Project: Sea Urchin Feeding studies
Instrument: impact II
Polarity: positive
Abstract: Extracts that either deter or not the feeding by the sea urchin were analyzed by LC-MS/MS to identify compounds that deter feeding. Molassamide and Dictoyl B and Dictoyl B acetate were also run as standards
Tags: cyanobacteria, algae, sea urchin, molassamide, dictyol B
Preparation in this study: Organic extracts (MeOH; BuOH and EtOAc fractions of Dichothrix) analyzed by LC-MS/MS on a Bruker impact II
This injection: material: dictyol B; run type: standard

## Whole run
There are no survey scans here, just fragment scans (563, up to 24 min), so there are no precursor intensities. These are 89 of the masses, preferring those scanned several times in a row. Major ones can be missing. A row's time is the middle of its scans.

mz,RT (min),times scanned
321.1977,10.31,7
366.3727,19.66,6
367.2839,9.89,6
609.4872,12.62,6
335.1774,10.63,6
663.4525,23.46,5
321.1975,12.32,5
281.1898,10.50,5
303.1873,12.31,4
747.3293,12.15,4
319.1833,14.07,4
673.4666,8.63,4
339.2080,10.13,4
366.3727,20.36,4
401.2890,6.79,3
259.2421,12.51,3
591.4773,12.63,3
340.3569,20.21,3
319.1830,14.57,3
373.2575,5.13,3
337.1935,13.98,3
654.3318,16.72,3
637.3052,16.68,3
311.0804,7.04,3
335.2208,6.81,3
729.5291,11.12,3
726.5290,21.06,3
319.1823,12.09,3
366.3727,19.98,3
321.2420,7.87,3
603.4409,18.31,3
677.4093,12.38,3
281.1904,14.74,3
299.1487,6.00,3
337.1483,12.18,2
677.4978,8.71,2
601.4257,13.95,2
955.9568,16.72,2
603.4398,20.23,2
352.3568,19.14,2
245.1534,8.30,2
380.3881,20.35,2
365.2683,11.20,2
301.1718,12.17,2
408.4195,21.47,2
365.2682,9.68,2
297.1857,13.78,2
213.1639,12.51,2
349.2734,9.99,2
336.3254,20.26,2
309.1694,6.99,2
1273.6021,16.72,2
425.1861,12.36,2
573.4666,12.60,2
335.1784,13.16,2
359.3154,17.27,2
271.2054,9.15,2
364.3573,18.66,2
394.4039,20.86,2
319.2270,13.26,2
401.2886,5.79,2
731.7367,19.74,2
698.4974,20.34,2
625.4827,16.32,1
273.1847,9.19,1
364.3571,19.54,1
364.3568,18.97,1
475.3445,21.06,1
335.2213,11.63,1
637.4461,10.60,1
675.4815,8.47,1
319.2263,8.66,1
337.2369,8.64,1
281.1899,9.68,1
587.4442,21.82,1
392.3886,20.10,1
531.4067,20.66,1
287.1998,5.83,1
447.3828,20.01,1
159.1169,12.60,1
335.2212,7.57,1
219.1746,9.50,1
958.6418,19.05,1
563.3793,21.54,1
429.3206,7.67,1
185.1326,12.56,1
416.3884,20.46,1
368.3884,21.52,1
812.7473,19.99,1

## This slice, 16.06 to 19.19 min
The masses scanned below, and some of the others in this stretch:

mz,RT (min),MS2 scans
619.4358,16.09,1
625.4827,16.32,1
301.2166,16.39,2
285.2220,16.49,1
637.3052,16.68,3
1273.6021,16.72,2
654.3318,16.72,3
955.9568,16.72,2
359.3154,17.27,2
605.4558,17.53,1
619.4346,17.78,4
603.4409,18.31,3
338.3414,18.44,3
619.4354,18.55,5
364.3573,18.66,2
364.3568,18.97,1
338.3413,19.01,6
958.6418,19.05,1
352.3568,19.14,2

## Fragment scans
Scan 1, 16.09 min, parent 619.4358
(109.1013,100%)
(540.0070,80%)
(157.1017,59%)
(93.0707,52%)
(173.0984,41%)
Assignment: Ion formula probably C40H59O5+. Estimated probability 0.66.
Chance of each structure:
- COc1cc(C=C2CC3(C)C(CCC4(C)C3CC(O)C3C(C5(C)CCCC(C)(C)O5)CCC34C)C(C)(C)C2=O)cc(OC)c1OC as [M+H-H2O]+ (0.11)
- CC(C=CC=C(C)C=CC1C(C)(C)CC(O)CC1(C)O)=CC=CC=C(C)C=CC=C(C)C(O)=CC(=O)C1(C)CC(O)CC1(C)C as [M+H]+ (0.04)
- CC(=O)OC(C)(C)CCC(OC(=O)c1ccccc1)C(C)(C)C1CCC2(C)C3=CC(=O)C4CC(C)C(C)CC4(C)C3CCC12C as [M+H]+ (0.03)
- none of these (0.82)
Peaks:
- 93.0707 C7H9+
- 109.1013 C8H13+

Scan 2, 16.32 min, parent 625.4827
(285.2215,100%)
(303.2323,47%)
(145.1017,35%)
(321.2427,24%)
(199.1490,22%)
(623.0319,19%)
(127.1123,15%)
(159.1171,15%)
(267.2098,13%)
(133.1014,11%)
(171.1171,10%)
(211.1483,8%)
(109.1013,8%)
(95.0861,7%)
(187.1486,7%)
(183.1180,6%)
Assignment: Ranked ion formulas (unconfirmed): C40H65O5+, score 0.76. Assuming C40H65O5+: fragment formulas: 321.2427 C20H33O3+, 303.2323 C20H31O2+, 285.2215 C20H29O+, 267.2098 C20H27+, 127.1123 C8H15O+, 109.1013 C8H13+, 95.0861 C7H11+.

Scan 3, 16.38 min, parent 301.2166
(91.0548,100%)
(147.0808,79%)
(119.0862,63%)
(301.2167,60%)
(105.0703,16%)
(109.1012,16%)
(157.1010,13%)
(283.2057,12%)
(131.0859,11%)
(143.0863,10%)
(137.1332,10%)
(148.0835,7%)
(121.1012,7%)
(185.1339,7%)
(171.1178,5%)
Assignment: Composition C20H29O2+; not identified further. Estimated probability 1.00.
Peaks:
- 91.0548 C7H7+
- 105.0703 C8H9+
- 109.1012 C8H13+
- 119.0862 C9H11+
- 137.1332 C10H17+
- 147.0808 C10H11O+
- 283.2057 C20H27O+
- 301.2167 C20H29O2+ (precursor)

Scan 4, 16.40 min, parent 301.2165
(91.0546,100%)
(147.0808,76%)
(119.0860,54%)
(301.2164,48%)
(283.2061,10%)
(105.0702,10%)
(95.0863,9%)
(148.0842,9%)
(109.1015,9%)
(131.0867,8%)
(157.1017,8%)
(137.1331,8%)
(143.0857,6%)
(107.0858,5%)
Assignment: Composition C20H29O2+; not identified further. Estimated probability 1.00.
Peaks:
- 91.0546 C7H7+
- 95.0863 C7H11+
- 105.0702 C8H9+
- 107.0858 C8H11+
- 109.1015 C8H13+
- 119.0860 C9H11+
- 137.1331 C10H17+
- 147.0808 C10H11O+
- 283.2061 C20H27O+
- 301.2164 C20H29O2+ (precursor)

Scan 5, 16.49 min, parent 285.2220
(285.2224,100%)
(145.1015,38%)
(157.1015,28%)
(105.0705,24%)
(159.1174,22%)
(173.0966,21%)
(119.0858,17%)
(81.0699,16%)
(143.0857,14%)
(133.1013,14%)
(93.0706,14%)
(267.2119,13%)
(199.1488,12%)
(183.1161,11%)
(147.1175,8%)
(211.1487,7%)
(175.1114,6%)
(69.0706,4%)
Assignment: Composition C20H29O+; not identified further. Estimated probability 1.00.
Peaks:
- 69.0706 C5H9+
- 81.0699 C6H9+
- 93.0706 C7H9+
- 105.0705 C8H9+
- 119.0858 C9H11+
- 173.0966 C12H13O+
- 175.1114 C12H15O+
- 267.2119 C20H27+
- 285.2224 C20H29O+ (precursor)

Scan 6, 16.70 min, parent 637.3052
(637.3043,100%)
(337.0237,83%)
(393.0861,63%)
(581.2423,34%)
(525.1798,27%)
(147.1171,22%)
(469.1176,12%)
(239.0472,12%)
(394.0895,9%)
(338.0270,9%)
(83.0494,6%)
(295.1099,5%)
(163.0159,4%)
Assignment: Ion formula probably C33H51O8P2+. Estimated probability 0.58.
Chance of each structure for C33H50O8P2 [M+H]+:
- CC(C)(C)c1ccc(OP2(=O)OCC3(CO2)COP(=O)(Oc2ccc(C(C)(C)C)cc2C(C)(C)C)OC3)c(C(C)(C)C)c1 (0.47)
- none of these (0.53)
Peaks:
- 83.0494 C5H7O+
- 163.0159 C5H8O4P+
- 239.0472 C11H12O4P+
- 295.1099 C15H20O4P+
- 337.0237 C11H15O8P2+
- 393.0861 C15H23O8P2+
- 469.1176 C21H27O8P2+
- 525.1798 C25H35O8P2+
- 581.2423 C29H43O8P2+
- 637.3043 C33H51O8P2+ (precursor)

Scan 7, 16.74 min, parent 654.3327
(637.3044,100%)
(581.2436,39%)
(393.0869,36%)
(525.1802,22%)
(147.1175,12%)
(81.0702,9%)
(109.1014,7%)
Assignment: [M+NH4]+ of C33H50O8P2; best candidate, uncertain: CC(C)(C)c1ccc(OP2(=O)OCC3(CO2)COP(=O)(Oc2ccc(C(C)(C)C)cc2C(C)(C)C)OC3)c(C(C)(C)C)c1. Estimated probability 0.61.
Chance of each structure for C33H50O8P2 [M+NH4]+:
- CC(C)(C)c1ccc(OP2(=O)OCC3(CO2)COP(=O)(Oc2ccc(C(C)(C)C)cc2C(C)(C)C)OC3)c(C(C)(C)C)c1 (0.61)
- none of these (0.39)
Peaks:
- 81.0702 C6H9+
- 109.1014 C8H13+
- 393.0869 C15H23O8P2+
- 525.1802 C25H35O8P2+
- 581.2436 C29H43O8P2+
- 637.3044 C33H51O8P2+

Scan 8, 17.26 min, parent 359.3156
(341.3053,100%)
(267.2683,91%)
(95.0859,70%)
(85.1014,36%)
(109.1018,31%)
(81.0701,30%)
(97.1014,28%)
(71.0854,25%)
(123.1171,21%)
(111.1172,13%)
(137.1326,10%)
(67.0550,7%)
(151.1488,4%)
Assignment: Level 3: C21H42O4 | [M+H]+ | MG 18:0 or isomer.
Peaks:
- 67.0550 C5H7+
- 71.0854 C5H11+
- 81.0701 C6H9+
- 85.1014 C6H13+
- 95.0859 C7H11+
- 97.1014 C7H13+
- 109.1018 C8H13+
- 111.1172 C8H15+
- 123.1171 C9H15+
- 137.1326 C10H17+
- 151.1488 C11H19+
- 267.2683 C18H35O+
- 341.3053 C21H41O3+

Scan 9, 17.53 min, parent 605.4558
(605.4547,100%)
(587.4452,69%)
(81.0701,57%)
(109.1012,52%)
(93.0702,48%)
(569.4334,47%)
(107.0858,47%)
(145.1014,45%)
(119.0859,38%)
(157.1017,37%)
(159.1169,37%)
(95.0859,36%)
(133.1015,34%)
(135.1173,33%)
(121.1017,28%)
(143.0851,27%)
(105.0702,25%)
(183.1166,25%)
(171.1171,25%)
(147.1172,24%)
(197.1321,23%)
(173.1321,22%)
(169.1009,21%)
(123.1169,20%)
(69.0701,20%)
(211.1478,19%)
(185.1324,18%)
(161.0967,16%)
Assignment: Composition C40H61O4+; not identified further. Estimated probability 0.99.
Peaks:
- 69.0701 C5H9+
- 81.0701 C6H9+
- 93.0702 C7H9+
- 95.0859 C7H11+
- 105.0702 C8H9+
- 107.0858 C8H11+
- 109.1012 C8H13+
- 119.0859 C9H11+
- 123.1169 C9H15+
- 135.1173 C10H15+
- 161.0967 C11H13O+
- 569.4334 C40H57O2+
- 587.4452 C40H59O3+
- 605.4547 C40H61O4+ (precursor)

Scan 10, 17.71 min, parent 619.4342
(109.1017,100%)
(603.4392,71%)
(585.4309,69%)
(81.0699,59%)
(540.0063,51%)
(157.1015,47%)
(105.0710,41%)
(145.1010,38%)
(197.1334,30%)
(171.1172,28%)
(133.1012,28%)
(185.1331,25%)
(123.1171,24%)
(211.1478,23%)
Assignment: Ion formula probably C40H59O5+. Estimated probability 0.58.
Chance of each structure for C40H58O5 [M+H]+:
- CC(C=CC=CC(C)=CCC=C(C)C(O)=CC(=O)C1(C)CC(O)CC1(C)C)=CC=CC(C)=CC=C1C(C)(C)CC(O)CC1(C)O (0.13)
- CC(C=CC=C(C)C=CC1C(C)(C)CC(O)CC1(C)O)=CC=CC=C(C)C=CC=C(C)C(O)=CC(=O)C1(C)CC(O)CC1(C)C (0.04)
- CC(=O)OC(C)(C)CCC(OC(=O)c1ccccc1)C(C)(C)C1CCC2(C)C3=CC(=O)C4CC(C)C(C)CC4(C)C3CCC12C (0.03)
- none of these (0.80)
Peaks:
- 81.0699 C6H9+
- 109.1017 C8H13+
- 123.1171 C9H15+

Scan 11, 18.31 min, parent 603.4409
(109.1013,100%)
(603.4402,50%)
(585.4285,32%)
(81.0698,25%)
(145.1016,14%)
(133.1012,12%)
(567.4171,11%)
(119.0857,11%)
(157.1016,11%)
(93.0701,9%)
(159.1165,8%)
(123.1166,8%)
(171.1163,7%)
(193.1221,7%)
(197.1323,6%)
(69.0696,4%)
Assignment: Ion formula probably C40H59O4+. Estimated probability 0.85.
Peaks:
- 69.0696 C5H9+
- 81.0698 C6H9+
- 93.0701 C7H9+
- 109.1013 C8H13+
- 119.0857 C9H11+
- 123.1166 C9H15+
- 193.1221 C12H17O2+
- 567.4171 C40H55O2+
- 585.4285 C40H57O3+
- 603.4402 C40H59O4+ (precursor)

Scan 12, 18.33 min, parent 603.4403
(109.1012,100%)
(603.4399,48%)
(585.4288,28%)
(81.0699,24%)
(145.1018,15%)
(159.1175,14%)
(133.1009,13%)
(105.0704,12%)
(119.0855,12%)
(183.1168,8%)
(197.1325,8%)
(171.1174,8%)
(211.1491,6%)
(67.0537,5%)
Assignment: Ion formula probably C40H59O4+. Estimated probability 0.85.
Peaks:
- 67.0537 C5H7+
- 81.0699 C6H9+
- 105.0704 C8H9+
- 109.1012 C8H13+
- 119.0855 C9H11+
- 585.4288 C40H57O3+
- 603.4399 C40H59O4+ (precursor)

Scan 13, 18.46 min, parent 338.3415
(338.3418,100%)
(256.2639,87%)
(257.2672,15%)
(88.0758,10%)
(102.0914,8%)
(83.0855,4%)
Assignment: [M+H]+ of C22H43NO; probably N-cyclohexylhexadecanamide, CCCCCCCCCCCCCCCC(=O)NC1CCCCC1 or a near isomer. Estimated probability 0.75.
Peaks:
- 83.0855 C6H11+
- 88.0758 C4H10NO+
- 102.0914 C5H12NO+
- 256.2639 C16H34NO+
- 338.3418 C22H44NO+ (precursor)

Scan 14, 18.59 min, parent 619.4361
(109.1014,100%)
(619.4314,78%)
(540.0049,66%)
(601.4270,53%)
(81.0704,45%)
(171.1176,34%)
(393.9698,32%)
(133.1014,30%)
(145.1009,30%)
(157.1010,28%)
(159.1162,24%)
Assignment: Losses from the precursor: H2O to 601.4270. Fragments with one fitting formula: 109.1014 C8H13+, 81.0704 C6H9+.

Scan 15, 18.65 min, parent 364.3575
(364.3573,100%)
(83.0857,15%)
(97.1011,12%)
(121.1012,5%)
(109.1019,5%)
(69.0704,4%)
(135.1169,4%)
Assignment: Composition C24H46NO+; not identified further. Estimated probability 0.99.
Peaks:
- 69.0704 C5H9+
- 83.0857 C6H11+
- 97.1011 C7H13+
- 109.1019 C8H13+
- 135.1169 C10H15+
- 364.3573 C24H46NO+ (precursor)

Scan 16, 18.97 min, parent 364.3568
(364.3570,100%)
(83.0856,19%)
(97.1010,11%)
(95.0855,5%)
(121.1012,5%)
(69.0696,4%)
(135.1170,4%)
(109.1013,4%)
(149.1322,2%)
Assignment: Composition C24H46NO+; not identified further. Estimated probability 0.99.
Peaks:
- 69.0696 C5H9+
- 83.0856 C6H11+
- 95.0855 C7H11+
- 97.1010 C7H13+
- 109.1013 C8H13+
- 135.1170 C10H15+
- 149.1322 C11H17+
- 364.3570 C24H46NO+ (precursor)

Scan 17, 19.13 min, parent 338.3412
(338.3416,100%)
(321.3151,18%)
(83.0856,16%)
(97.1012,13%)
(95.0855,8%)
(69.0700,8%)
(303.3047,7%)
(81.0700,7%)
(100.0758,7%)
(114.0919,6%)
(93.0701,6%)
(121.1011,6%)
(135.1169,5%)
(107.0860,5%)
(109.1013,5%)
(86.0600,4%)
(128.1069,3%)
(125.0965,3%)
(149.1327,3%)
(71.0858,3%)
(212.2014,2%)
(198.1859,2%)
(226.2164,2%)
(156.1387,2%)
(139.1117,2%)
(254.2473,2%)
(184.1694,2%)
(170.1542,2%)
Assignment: Level 3: C22H43NO | [M+H]+ | FA 22:1 amide or isomer. Double-bond position and branching are not determined.
Peaks:
- 69.0700 C5H9+
- 71.0858 C5H11+
- 81.0700 C6H9+
- 83.0856 C6H11+
- 86.0600 C4H8NO+
- 93.0701 C7H9+
- 95.0855 C7H11+
- 97.1012 C7H13+
- 100.0758 C5H10NO+
- 107.0860 C8H11+
- 109.1013 C8H13+
- 114.0919 C6H12NO+
- 125.0965 C8H13O+
- 128.1069 C7H14NO+
- 135.1169 C10H15+
- 139.1117 C9H15O+
- 149.1327 C11H17+
- 156.1387 C9H18NO+
- 170.1542 C10H20NO+
- 198.1859 C12H24NO+
- 212.2014 C13H26NO+
- 226.2164 C14H28NO+
- 254.2473 C16H32NO+
- 303.3047 C22H39+
- 321.3151 C22H41O+
- 338.3416 C22H44NO+ (precursor)

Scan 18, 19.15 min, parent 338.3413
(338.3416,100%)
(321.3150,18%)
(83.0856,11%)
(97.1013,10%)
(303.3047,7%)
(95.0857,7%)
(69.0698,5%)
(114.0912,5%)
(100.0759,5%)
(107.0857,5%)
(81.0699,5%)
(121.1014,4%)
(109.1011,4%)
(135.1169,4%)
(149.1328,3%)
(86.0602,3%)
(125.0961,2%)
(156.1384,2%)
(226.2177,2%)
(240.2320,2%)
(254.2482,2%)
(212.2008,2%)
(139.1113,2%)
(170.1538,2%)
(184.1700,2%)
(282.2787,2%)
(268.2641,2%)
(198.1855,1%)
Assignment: Likely formula C22H43NO ([M+H]+, ion C22H44NO+). Estimated probability 0.96.
Peaks:
- 69.0698 C5H9+
- 81.0699 C6H9+
- 83.0856 C6H11+
- 86.0602 C4H8NO+
- 95.0857 C7H11+
- 97.1013 C7H13+
- 100.0759 C5H10NO+
- 107.0857 C8H11+
- 109.1011 C8H13+
- 114.0912 C6H12NO+
- 125.0961 C8H13O+
- 135.1169 C10H15+
- 139.1113 C9H15O+
- 149.1328 C11H17+
- 156.1384 C9H18NO+
- 170.1538 C10H20NO+
- 184.1700 C11H22NO+
- 198.1855 C12H24NO+
- 212.2008 C13H26NO+
- 226.2177 C14H28NO+
- 240.2320 C15H30NO+
- 254.2482 C16H32NO+
- 268.2641 C17H34NO+
- 282.2787 C18H36NO+
- 303.3047 C22H39+
- 321.3150 C22H41O+
- 338.3416 C22H44NO+ (precursor)

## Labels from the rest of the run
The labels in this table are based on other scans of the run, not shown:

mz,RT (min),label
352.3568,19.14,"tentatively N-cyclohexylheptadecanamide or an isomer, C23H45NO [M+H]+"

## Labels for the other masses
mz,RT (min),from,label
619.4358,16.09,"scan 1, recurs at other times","tentatively C40H59O5+ (perhaps background, or a peak's tail)"
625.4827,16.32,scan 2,no label
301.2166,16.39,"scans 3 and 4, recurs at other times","C20H29O2+ (perhaps background, or a peak's tail)"
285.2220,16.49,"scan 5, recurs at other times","C20H29O+ (perhaps background, or a peak's tail)"
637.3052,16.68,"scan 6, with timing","probably [M+H]+ of the molecule that gives 654.3318 (C33H50O8P2), usually a lab contaminant"
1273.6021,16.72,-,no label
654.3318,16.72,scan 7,"tentatively CC(C)(C)c1ccc(OP2(=O)OCC3(CO2)COP(=O)(Oc2ccc(C(C)(C)C)cc2C(C)(C)C)OC3)c(C(C)(C)C)c1, C33H50O8P2 [M+NH4]+, usually a lab contaminant"
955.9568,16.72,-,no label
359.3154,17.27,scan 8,"tentatively MG 18:0 or an isomer, C21H42O4 [M+H]+"
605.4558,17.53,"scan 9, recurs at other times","C40H61O4+ (perhaps background, or a peak's tail)"
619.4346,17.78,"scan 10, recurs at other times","tentatively C40H59O5+ (perhaps background, or a peak's tail)"
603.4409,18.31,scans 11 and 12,tentatively C40H59O4+
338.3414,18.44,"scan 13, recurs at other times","likely N-cyclohexylhexadecanamide or an isomer, C22H43NO [M+H]+, usually a lab contaminant (perhaps background, or a peak's tail)"
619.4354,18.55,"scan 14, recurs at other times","no label (perhaps background, or a peak's tail)"
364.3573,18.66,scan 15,C24H46NO+
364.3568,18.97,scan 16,C24H46NO+
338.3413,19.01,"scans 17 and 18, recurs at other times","tentatively FA 22:1 amide or an isomer, C22H43NO [M+H]+, usually a lab contaminant (perhaps background, or a peak's tail)"
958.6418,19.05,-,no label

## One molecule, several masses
- At 16.72 min, 2 masses probably come from one molecule, tentatively CC(C)(C)c1ccc(OP2(=O)OCC3(CO2)COP(=O)(Oc2ccc(C(C)(C)C)cc2C(C)(C)C)OC3)c(C(C)(C)C)c1 (C33H50O8P2), usually a lab contaminant: 654.3318 [M+NH4]+ and 637.3052 [M+H]+.